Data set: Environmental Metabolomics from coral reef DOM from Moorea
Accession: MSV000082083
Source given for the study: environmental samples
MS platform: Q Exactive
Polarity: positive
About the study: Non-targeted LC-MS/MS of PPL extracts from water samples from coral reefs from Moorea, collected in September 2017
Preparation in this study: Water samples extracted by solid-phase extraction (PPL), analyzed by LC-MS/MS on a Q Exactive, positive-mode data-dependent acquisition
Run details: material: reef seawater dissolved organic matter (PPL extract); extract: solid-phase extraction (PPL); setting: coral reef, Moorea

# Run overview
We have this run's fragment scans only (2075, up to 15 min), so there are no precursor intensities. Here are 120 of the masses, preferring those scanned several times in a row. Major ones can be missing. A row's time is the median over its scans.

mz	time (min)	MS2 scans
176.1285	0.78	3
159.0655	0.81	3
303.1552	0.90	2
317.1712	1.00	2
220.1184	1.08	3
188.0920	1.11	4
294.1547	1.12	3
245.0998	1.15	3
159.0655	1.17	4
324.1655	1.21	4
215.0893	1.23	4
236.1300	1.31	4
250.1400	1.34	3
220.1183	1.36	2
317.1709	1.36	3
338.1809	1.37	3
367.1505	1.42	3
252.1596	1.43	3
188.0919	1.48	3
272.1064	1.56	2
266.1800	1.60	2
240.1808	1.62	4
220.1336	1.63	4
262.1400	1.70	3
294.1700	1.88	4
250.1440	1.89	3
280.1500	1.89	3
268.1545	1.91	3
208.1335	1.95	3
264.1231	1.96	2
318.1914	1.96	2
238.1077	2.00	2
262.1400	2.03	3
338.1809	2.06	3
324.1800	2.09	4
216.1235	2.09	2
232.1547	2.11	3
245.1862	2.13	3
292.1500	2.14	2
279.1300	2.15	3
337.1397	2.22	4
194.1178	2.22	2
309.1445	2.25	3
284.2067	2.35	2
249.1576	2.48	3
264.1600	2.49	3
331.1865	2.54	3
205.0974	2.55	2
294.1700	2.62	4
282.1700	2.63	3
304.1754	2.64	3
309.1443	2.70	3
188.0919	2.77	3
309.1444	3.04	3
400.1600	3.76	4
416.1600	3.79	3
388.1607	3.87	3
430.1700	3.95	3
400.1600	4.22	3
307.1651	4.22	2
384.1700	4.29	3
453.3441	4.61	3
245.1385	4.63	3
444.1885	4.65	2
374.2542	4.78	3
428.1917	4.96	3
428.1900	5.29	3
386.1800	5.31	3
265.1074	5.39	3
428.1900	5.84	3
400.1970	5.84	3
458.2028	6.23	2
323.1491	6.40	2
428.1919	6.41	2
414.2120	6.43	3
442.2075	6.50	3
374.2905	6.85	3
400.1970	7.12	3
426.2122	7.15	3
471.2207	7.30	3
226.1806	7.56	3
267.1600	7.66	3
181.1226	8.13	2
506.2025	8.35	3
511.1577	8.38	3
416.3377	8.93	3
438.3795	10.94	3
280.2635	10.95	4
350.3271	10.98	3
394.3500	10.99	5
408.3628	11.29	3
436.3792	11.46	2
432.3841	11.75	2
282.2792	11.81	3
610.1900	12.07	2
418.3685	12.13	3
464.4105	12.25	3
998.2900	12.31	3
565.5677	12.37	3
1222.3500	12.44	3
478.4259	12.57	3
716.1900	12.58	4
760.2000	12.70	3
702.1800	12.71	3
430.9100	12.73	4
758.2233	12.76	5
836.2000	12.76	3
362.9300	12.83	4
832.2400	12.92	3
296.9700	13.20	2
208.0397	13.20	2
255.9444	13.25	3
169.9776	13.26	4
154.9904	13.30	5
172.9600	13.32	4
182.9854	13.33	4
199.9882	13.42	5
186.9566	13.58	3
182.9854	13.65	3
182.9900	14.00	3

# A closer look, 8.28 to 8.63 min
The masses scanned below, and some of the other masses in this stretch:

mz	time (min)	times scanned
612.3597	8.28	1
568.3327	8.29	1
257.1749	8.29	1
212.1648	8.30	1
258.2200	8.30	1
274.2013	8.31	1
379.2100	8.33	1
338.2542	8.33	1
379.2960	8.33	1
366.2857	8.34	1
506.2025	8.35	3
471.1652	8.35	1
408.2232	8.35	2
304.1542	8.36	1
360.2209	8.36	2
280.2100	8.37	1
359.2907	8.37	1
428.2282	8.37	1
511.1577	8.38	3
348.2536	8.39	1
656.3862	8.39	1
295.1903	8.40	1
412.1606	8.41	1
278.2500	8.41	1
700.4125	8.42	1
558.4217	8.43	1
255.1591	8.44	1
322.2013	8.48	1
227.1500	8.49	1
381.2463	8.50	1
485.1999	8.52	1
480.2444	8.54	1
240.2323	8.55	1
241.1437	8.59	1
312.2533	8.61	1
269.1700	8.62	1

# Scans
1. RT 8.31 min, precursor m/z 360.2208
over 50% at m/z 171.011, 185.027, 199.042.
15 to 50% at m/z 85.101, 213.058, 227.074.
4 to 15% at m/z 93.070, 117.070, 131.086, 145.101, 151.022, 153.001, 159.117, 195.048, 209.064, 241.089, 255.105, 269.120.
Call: C18H34NO4S+; most likely C18H30O4S as [M+NH4]+. No structure assigned. Estimated probability 0.78.
Peak assignments:
  85.101 C6H13+
  93.070 C7H9+
  117.070 C9H9+
  131.086 C10H11+
  145.101 C11H13+
  151.022 C8H7OS+
  153.001 C7H5O2S+
  159.117 C12H15+
  171.011 C7H7O3S+
  185.027 C8H9O3S+
  195.048 C10H11O2S+

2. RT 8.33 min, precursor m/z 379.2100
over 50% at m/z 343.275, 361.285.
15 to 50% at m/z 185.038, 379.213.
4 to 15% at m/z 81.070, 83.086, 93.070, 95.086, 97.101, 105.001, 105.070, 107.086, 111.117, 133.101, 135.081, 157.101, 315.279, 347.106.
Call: By mass alone: 157.101 C12H13+, 135.081 C9H11O+, 133.101 C10H13+, 111.117 C8H15+, 107.086 C8H11+, 105.070 C8H9+, 97.101 C7H13+, 95.086 C7H11+, 93.070 C7H9+, 83.086 C6H11+, 81.070 C6H9+.

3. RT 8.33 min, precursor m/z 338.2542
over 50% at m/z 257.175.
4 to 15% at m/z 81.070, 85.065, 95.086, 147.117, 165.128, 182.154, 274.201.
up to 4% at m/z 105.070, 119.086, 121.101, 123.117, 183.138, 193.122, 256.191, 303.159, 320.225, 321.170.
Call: Tentative composition C16H36NO6+. Estimated probability 0.51.
Peak assignments:
  81.070 C6H9+
  85.065 C5H9O+
  95.086 C7H11+
  147.117 C11H15+
  165.128 C11H17O+
  182.154 C11H20NO+
  257.175 C14H25O4+
  274.201 C14H28NO4+

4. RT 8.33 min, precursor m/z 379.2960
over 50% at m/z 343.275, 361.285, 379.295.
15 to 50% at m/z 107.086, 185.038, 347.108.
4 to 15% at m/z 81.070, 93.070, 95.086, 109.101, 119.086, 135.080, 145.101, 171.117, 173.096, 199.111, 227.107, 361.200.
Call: Tentative composition C22H39N2O3+. Estimated probability 0.85.
Peak assignments:
  81.070 C6H9+
  93.070 C7H9+
  95.086 C7H11+
  107.086 C8H11+
  109.101 C8H13+
  119.086 C9H11+
  135.080 C9H11O+
  145.101 C11H13+
  171.117 C13H15+
  173.096 C12H13O+
  199.111 C14H15O+
  343.275 C22H35N2O+ (loss of 2 H2O)
  361.285 C22H37N2O2+ (loss of H2O)
  379.295 precursor
Candidates for C22H38N2O3 [M+H]+, with the chance of each:
  CC12CCC(O)CC1CCC1C2CCC2(C)C(C=NOCCN)CCC12O 0.16
  CC(CC=NOCCN)C1(C)CCC2C(CCC3CC(O)CCC32C)C1=O 0.05
  none of these 0.79

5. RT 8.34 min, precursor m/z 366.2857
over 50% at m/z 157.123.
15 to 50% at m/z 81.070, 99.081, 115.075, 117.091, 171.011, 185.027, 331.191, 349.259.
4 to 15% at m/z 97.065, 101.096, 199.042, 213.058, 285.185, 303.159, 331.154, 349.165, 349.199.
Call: C18H40NO6+; most likely C18H36O6 as [M+NH4]+. No structure assigned. Estimated probability 0.82.
Peak assignments:
  81.070 C6H9+
  97.065 C6H9O+
  99.081 C6H11O+
  101.096 C6H13O+
  115.075 C6H11O2+
  117.091 C6H13O2+
  157.123 C9H17O2+
  349.259 C18H37O6+ (loss of NH3)
Candidates for C18H36O6 [M+NH4]+, with the chance of each:
  1,5,9,13,17,21-hexaoxacyclotetracosane, C1COCCCOCCCOCCCOCCCOCCCOC1 0.29
  CC1COC(C)COC(C)COC(C)COC(C)COC(C)CO1 0.09
  none of these 0.62

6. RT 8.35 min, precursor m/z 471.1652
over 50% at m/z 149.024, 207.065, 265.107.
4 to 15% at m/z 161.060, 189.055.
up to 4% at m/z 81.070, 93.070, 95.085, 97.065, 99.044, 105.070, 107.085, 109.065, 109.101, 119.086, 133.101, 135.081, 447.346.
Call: Tentative composition C25H27O9+. This ion alone may not settle the call. Estimated probability 0.75.
Peak assignments:
  149.024 C8H5O3+
  161.060 C10H9O2+
  189.055 C11H9O3+
  207.065 C11H11O4+
  265.107 C14H17O5+

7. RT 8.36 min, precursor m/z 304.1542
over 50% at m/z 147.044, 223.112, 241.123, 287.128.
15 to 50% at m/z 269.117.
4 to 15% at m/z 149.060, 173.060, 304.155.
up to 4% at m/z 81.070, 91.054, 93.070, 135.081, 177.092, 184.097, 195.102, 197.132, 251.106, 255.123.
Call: C17H22NO4+; most likely C17H18O4 as [M+NH4]+. No structure assigned. Estimated probability 0.95.
Peak assignments:
  147.044 C9H7O2+
  149.060 C9H9O2+
  173.060 C11H9O2+
  223.112 C16H15O+
  241.123 C16H17O2+ (loss of CH5NO2)
  269.117 C17H17O3+ (loss of H2O + NH3)
  287.128 C17H19O4+ (loss of NH3)
  304.155 precursor

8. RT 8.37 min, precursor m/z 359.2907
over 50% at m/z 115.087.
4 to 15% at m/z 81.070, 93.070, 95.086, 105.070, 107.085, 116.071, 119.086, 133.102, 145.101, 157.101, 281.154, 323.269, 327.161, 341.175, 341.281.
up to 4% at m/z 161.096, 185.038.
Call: Likely 3-hydroxytetradecanoyl ornithine, CCCCCCCCCCCC(O)CC(=O)NC(CCCN)C(=O)O or a close isomer (C19H38N2O4, [M+H]+). Estimated probability 0.81.
Peak assignments:
  81.070 C6H9+
  93.070 C7H9+
  95.086 C7H11+
  105.070 C8H9+
  107.085 C8H11+
  115.087 C5H11N2O+
  116.071 C5H10NO2+
  119.086 C9H11+
  133.102 C10H13+
  145.101 C11H13+
  157.101 C12H13+
  323.269 C19H35N2O2+ (loss of 2 H2O)
  341.281 C19H37N2O3+ (loss of H2O)
Candidates for C19H38N2O4 [M+H]+, with the chance of each:
  3-hydroxytetradecanoyl ornithine, CCCCCCCCCCCC(O)CC(=O)NC(CCCN)C(=O)O 0.28
  none of these 0.72

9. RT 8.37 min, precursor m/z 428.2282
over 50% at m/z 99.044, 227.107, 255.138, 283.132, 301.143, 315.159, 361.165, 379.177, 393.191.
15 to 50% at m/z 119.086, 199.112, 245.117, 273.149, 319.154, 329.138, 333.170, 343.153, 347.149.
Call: C21H34NO8+; most likely C21H30O8 as [M+NH4]+. No structure assigned. Estimated probability 0.97.
Peak assignments:
  99.044 C5H7O2+
  119.086 C9H11+
  199.112 C14H15O+
  227.107 C15H15O2+
  283.132 C18H19O3+
  301.143 C18H21O4+
  315.159 C19H23O4+
  319.154 C18H23O5+
  329.138 C19H21O5+
  333.170 C19H25O5+
  343.153 C20H23O5+
  347.149 C19H23O6+
  361.165 C20H25O6+
  393.191 C21H29O7+ (loss of H2O + NH3)

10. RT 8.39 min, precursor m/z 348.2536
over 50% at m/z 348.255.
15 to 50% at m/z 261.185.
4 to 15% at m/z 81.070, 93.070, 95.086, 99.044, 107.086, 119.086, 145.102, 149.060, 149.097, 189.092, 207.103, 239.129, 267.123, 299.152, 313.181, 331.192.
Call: Ion formula C21H34NO3+; adduct and structure open. Estimated probability 0.97.
Peak assignments:
  81.070 C6H9+
  93.070 C7H9+
  95.086 C7H11+
  99.044 C5H7O2+
  107.086 C8H11+
  119.086 C9H11+
  145.102 C11H13+
  149.060 C9H9O2+
  149.097 C10H13O+
  189.092 C12H13O2+
  261.185 C17H25O2+ (loss of C4H9NO)
  348.255 precursor

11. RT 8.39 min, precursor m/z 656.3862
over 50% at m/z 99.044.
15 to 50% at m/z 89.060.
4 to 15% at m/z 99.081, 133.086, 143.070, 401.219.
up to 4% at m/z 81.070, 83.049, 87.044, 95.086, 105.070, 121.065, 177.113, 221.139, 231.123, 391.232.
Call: C30H58NO14+; most likely C30H54O14 as [M+NH4]+. No structure assigned. Estimated probability 0.99. Likely class: Carboxylic acids and derivatives.
Peak assignments:
  89.060 C4H9O2+
  99.044 C5H7O2+
  99.081 C6H11O+
  133.086 C6H13O3+
  143.070 C7H11O3+

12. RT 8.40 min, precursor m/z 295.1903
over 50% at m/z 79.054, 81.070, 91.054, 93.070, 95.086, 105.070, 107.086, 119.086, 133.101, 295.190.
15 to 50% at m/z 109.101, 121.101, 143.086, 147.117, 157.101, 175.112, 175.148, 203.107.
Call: Ion formula C17H27O4+; adduct and structure open. Estimated probability 1.00.
Peak assignments:
  79.054 C6H7+
  81.070 C6H9+
  91.054 C7H7+
  93.070 C7H9+
  95.086 C7H11+
  105.070 C8H9+
  107.086 C8H11+
  109.101 C8H13+
  119.086 C9H11+
  121.101 C9H13+
  133.101 C10H13+
  143.086 C11H11+
  147.117 C11H15+
  157.101 C12H13+
  175.112 C12H15O+
  175.148 C13H19+
  295.190 precursor

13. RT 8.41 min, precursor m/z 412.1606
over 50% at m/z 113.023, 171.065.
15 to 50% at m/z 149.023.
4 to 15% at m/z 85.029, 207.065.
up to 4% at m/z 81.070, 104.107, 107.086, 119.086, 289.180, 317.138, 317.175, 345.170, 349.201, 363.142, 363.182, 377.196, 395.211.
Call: C19H26NO9+; most likely C19H22O9 as [M+NH4]+. No structure assigned. Estimated probability 0.94.
Peak assignments:
  85.029 C4H5O2+
  113.023 C5H5O3+
  149.023 C8H5O3+
  171.065 C8H11O4+
  207.065 C11H11O4+

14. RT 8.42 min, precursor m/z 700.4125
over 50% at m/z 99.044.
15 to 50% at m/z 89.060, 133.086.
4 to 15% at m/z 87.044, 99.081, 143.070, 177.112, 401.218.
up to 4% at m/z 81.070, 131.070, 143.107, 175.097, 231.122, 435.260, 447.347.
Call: C32H62NO15+; most likely C32H58O15 as [M+NH4]+. No structure assigned. Estimated probability 0.99. Likely class: Carboxylic acids and derivatives.
Peak assignments:
  87.044 C4H7O2+
  89.060 C4H9O2+
  99.044 C5H7O2+
  99.081 C6H11O+
  133.086 C6H13O3+
  143.070 C7H11O3+
  177.112 C8H17O4+

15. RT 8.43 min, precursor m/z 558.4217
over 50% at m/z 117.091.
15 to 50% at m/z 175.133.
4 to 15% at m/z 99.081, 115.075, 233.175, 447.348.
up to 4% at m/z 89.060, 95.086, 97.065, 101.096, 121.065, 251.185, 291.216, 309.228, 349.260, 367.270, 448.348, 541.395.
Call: [M+NH4]+ of C27H56O10; best candidate, uncertain: PPG (9), CC(O)COC(C)COC(C)COC(C)COC(C)COC(C)COC(C)COC(C)COC(C)CO. Estimated probability 0.67.
Peak assignments:
  99.081 C6H11O+
  115.075 C6H11O2+
  117.091 C6H13O2+
  175.133 C9H19O3+
  233.175 C12H25O4+
Candidates for C27H56O10 [M+NH4]+, with the chance of each:
  PPG (9), CC(O)COC(C)COC(C)COC(C)COC(C)COC(C)COC(C)COC(C)COC(C)CO 0.67
  none of these 0.33

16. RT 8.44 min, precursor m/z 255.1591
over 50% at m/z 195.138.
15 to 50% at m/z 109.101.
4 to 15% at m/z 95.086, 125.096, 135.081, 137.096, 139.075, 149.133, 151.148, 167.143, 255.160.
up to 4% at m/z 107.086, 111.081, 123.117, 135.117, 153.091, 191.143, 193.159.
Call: Ion formula C14H23O4+; adduct and structure open. Estimated probability 0.99.
Peak assignments:
  95.086 C7H11+
  109.101 C8H13+
  125.096 C8H13O+
  135.081 C9H11O+
  137.096 C9H13O+
  139.075 C8H11O2+
  149.133 C11H17+
  151.148 C11H19+
  167.143 C11H19O+ (loss of C3H4O3)
  195.138 C12H19O2+ (loss of C2H4O2)
  255.160 precursor

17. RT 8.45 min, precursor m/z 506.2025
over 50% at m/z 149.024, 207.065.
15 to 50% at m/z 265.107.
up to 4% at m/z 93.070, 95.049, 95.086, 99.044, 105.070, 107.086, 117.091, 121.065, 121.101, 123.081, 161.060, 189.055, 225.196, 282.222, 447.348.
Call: C25H32NO10+; most likely C25H28O10 as [M+NH4]+. No structure assigned. Estimated probability 0.93.
Peak assignments:
  149.024 C8H5O3+
  207.065 C11H11O4+
  265.107 C14H17O5+
Candidates for C25H28O10 [M+NH4]+, with the chance of each:
  CC(O)COC(=O)c1ccc(C(=O)OCC(C)OC(=O)c2ccc(C(=O)OCC(C)O)cc2)cc1 0.06
  CC(O)COC(=O)c1ccccc1C(=O)OCC(C)OC(=O)c1ccccc1C(=O)OCC(C)O (in silico) 0.04
  none of these 0.90

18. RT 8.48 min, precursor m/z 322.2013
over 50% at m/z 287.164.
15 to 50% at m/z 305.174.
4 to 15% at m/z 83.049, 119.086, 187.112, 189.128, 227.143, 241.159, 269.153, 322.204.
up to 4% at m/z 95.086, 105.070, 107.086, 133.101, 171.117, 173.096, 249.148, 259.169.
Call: Level 3: related to the [M+NH4]+ ion of Psilostachyin B, C=C1C(=O)OC2C1CCC(C)=C1CCC(=O)OC12C, with +C3H6 (+42.0470 Da). Likely C18H24O4, observed as [M+NH4]+. The formula is firmer than the structure.
Peak assignments:
  105.070 C8H9+
  107.086 C8H11+
  119.086 C9H11+
  133.101 C10H13+
  171.117 C13H15+
  187.112 C13H15O+
  189.128 C13H17O+
  227.143 C16H19O+
  241.159 C17H21O+
  259.169 C17H23O2+ (loss of CH5NO2)
  269.153 C18H21O2+ (loss of 2 H2O + NH3)
  287.164 C18H23O3+ (loss of H2O + NH3)
  305.174 C18H25O4+ (loss of NH3)
  322.204 precursor

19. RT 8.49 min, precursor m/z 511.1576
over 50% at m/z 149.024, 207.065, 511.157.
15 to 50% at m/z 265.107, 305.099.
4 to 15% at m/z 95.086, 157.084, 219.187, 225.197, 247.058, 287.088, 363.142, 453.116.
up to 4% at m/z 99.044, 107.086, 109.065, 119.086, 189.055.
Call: Appears at about the same time as scan 17, and the two masses fit one molecule, C25H28O10, as [M+NH4]+ there and [M+Na]+ here. That would make the ion C25H28NaO10+.
Peak assignments:
  95.086 C7H11+
  107.086 C8H11+
  119.086 C9H11+
  149.024 C8H5O3+
  157.084 C6H14NaO3+
  189.055 C11H9O3+
  207.065 C11H11O4+
  247.058 C11H12NaO5+
  265.107 C14H17O5+
  305.099 C14H18NaO6+
  363.142 C17H24NaO7+
  453.116 C22H22NaO9+ (loss of C3H6O)
  511.157 precursor
Candidates for C25H28O10 [M+Na]+, with the chance of each:
  CC(O)COC(=O)c1ccc(C(=O)OCC(C)OC(=O)c2ccc(C(=O)OCC(C)O)cc2)cc1 0.25
  CC(O)COC(=O)c1ccccc1C(=O)OCC(C)OC(=O)c1ccccc1C(=O)OCC(C)O (in silico) 0.06
  none of these 0.69

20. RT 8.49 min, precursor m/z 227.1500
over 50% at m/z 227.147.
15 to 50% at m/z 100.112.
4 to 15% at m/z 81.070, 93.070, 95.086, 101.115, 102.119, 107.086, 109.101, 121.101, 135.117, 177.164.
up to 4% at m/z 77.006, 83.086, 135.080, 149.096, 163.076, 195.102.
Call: By mass alone: 135.117 C10H15+, 121.101 C9H13+, 109.101 C8H13+, 107.086 C8H11+, 100.112 C6H14N+, 95.086 C7H11+, 93.070 C7H9+, 83.086 C6H11+.

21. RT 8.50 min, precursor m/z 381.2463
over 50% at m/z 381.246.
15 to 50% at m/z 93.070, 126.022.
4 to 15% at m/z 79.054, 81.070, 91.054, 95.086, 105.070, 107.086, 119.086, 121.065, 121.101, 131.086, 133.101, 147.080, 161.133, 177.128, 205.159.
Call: Tentative composition C22H37O3S+. This ion alone may not settle the call. Estimated probability 0.64.
Peak assignments:
  79.054 C6H7+
  81.070 C6H9+
  91.054 C7H7+
  93.070 C7H9+
  95.086 C7H11+
  105.070 C8H9+
  107.086 C8H11+
  119.086 C9H11+
  121.065 C8H9O+
  121.101 C9H13+
  131.086 C10H11+
  133.101 C10H13+
  147.080 C10H11O+
  161.133 C12H17+
  177.128 C12H17O+
  205.159 C14H21O+
  381.246 precursor

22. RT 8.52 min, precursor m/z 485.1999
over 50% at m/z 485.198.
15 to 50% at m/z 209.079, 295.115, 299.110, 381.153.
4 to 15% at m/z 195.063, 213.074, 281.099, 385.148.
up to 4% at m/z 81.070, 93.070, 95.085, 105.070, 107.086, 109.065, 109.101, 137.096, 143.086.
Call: C21H34NaO11+; most likely C21H34O11 as [M+Na]+. No structure assigned. Estimated probability 0.97.
Peak assignments:
  81.070 C6H9+
  93.070 C7H9+
  95.085 C7H11+
  105.070 C8H9+
  107.086 C8H11+
  109.065 C7H9O+
  109.101 C8H13+
  137.096 C9H13O+
  143.086 C11H11+
  195.063 C8H12NaO4+
  209.079 C9H14NaO4+
  213.074 C8H14NaO5+
  281.099 C12H18NaO6+
  295.115 C13H20NaO6+
  299.110 C12H20NaO7+
  381.153 C17H26NaO8+
  385.148 C16H26NaO9+
  485.198 precursor
Candidates for C21H34O11 [M+Na]+, with the chance of each:
  COC(=O)CC(C)OC(=O)CC(C)OC(=O)CC(C)OC(=O)CC(C)OC(=O)CC(C)O (in silico) 0.23
  none of these 0.77

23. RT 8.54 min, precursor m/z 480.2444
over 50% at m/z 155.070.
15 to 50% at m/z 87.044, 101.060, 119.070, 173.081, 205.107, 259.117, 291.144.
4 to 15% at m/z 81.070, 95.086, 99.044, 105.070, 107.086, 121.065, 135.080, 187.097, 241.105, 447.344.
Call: Comes out with scan 22, and the two masses fit one molecule, C21H34O11, as [M+Na]+ there and [M+NH4]+ here. The ion is then C21H38NO11+.
Peak assignments:
  81.070 C6H9+
  87.044 C4H7O2+
  95.086 C7H11+
  99.044 C5H7O2+
  101.060 C5H9O2+
  105.070 C8H9+
  107.086 C8H11+
  119.070 C5H11O3+
  121.065 C8H9O+
  135.080 C9H11O+
  155.070 C8H11O3+
  173.081 C8H13O4+
  187.097 C9H15O4+
  205.107 C9H17O5+
  259.117 C12H19O6+
  291.144 C13H23O7+
Candidates for C21H34O11 [M+NH4]+, with the chance of each:
  COC(=O)CC(C)OC(=O)CC(C)OC(=O)CC(C)OC(=O)CC(C)OC(=O)CC(C)O (in silico) 0.18
  none of these 0.82

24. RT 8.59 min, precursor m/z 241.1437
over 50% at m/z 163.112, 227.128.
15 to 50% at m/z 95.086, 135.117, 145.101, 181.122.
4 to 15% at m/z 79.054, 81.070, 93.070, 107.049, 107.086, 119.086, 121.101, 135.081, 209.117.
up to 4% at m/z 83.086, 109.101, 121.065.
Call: C13H21O4+; most likely C13H20O4 as [M+H]+. No structure assigned. Estimated probability 0.99.
Peak assignments:
  79.054 C6H7+
  81.070 C6H9+
  93.070 C7H9+
  95.086 C7H11+
  107.049 C7H7O+
  107.086 C8H11+
  119.086 C9H11+
  121.101 C9H13+
  135.081 C9H11O+
  135.117 C10H15+
  145.101 C11H13+
  163.112 C11H15O+ (loss of C2H6O3)
  181.122 C11H17O2+ (loss of C2H4O2)
  209.117 C12H17O3+ (loss of CH4O)
  227.128 C12H19O4+ (loss of CH2)

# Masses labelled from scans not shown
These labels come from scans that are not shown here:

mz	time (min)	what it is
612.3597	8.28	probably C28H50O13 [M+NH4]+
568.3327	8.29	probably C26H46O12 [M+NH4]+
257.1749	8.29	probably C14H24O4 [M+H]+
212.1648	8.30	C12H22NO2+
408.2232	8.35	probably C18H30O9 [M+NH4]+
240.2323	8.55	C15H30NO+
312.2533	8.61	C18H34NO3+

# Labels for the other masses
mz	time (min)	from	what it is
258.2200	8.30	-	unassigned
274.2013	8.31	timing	probably [M+NH4]+ of the molecule that gives 257.1749 (C14H24O4)
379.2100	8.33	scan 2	unassigned
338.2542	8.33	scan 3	tentatively C16H36NO6+
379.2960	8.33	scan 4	tentatively C22H39N2O3+
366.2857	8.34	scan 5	probably C18H36O6 [M+NH4]+
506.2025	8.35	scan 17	probably C25H28O10 [M+NH4]+
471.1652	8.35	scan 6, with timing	probably [M+H-H2O]+ of the molecule that gives 506.2025 (C25H28O10)
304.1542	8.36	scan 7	probably C17H18O4 [M+NH4]+
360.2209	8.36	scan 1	probably C18H30O4S [M+NH4]+
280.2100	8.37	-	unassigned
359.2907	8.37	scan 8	likely 3-hydroxytetradecanoyl ornithine or an isomer, C19H38N2O4 [M+H]+
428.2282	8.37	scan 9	probably C21H30O8 [M+NH4]+
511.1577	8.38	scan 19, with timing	probably [M+Na]+ of the molecule that gives 506.2025 (C25H28O10)
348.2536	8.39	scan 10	C21H34NO3+
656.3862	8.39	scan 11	probably C30H54O14 [M+NH4]+
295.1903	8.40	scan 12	C17H27O4+
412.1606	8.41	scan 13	probably C19H22O9 [M+NH4]+
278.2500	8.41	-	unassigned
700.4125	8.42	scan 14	probably C32H58O15 [M+NH4]+
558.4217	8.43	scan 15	tentatively PPG (9), C27H56O10 [M+NH4]+, usually a lab contaminant
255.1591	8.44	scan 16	C14H23O4+
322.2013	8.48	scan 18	probably C18H24O4 [M+NH4]+
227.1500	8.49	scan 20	unassigned
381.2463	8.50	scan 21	tentatively C22H37O3S+
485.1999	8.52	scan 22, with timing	probably [M+Na]+ of the molecule that gives 480.2444 (C21H34O11)
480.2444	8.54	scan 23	probably C21H34O11 [M+NH4]+
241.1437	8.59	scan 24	probably C13H20O4 [M+H]+
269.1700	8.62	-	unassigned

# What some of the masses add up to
- At 8.29 min, 2 masses probably come from one molecule, C14H24O4: 257.1749 [M+H]+ and 274.2013 [M+NH4]+.
- At 8.35 min, 3 masses probably come from one molecule, C25H28O10: 506.2025 [M+NH4]+, 511.1577 [M+Na]+ and 471.1652 [M+H-H2O]+.
- At 8.54 min, 2 masses probably come from one molecule, C21H34O11: 480.2444 [M+NH4]+ and 485.1999 [M+Na]+.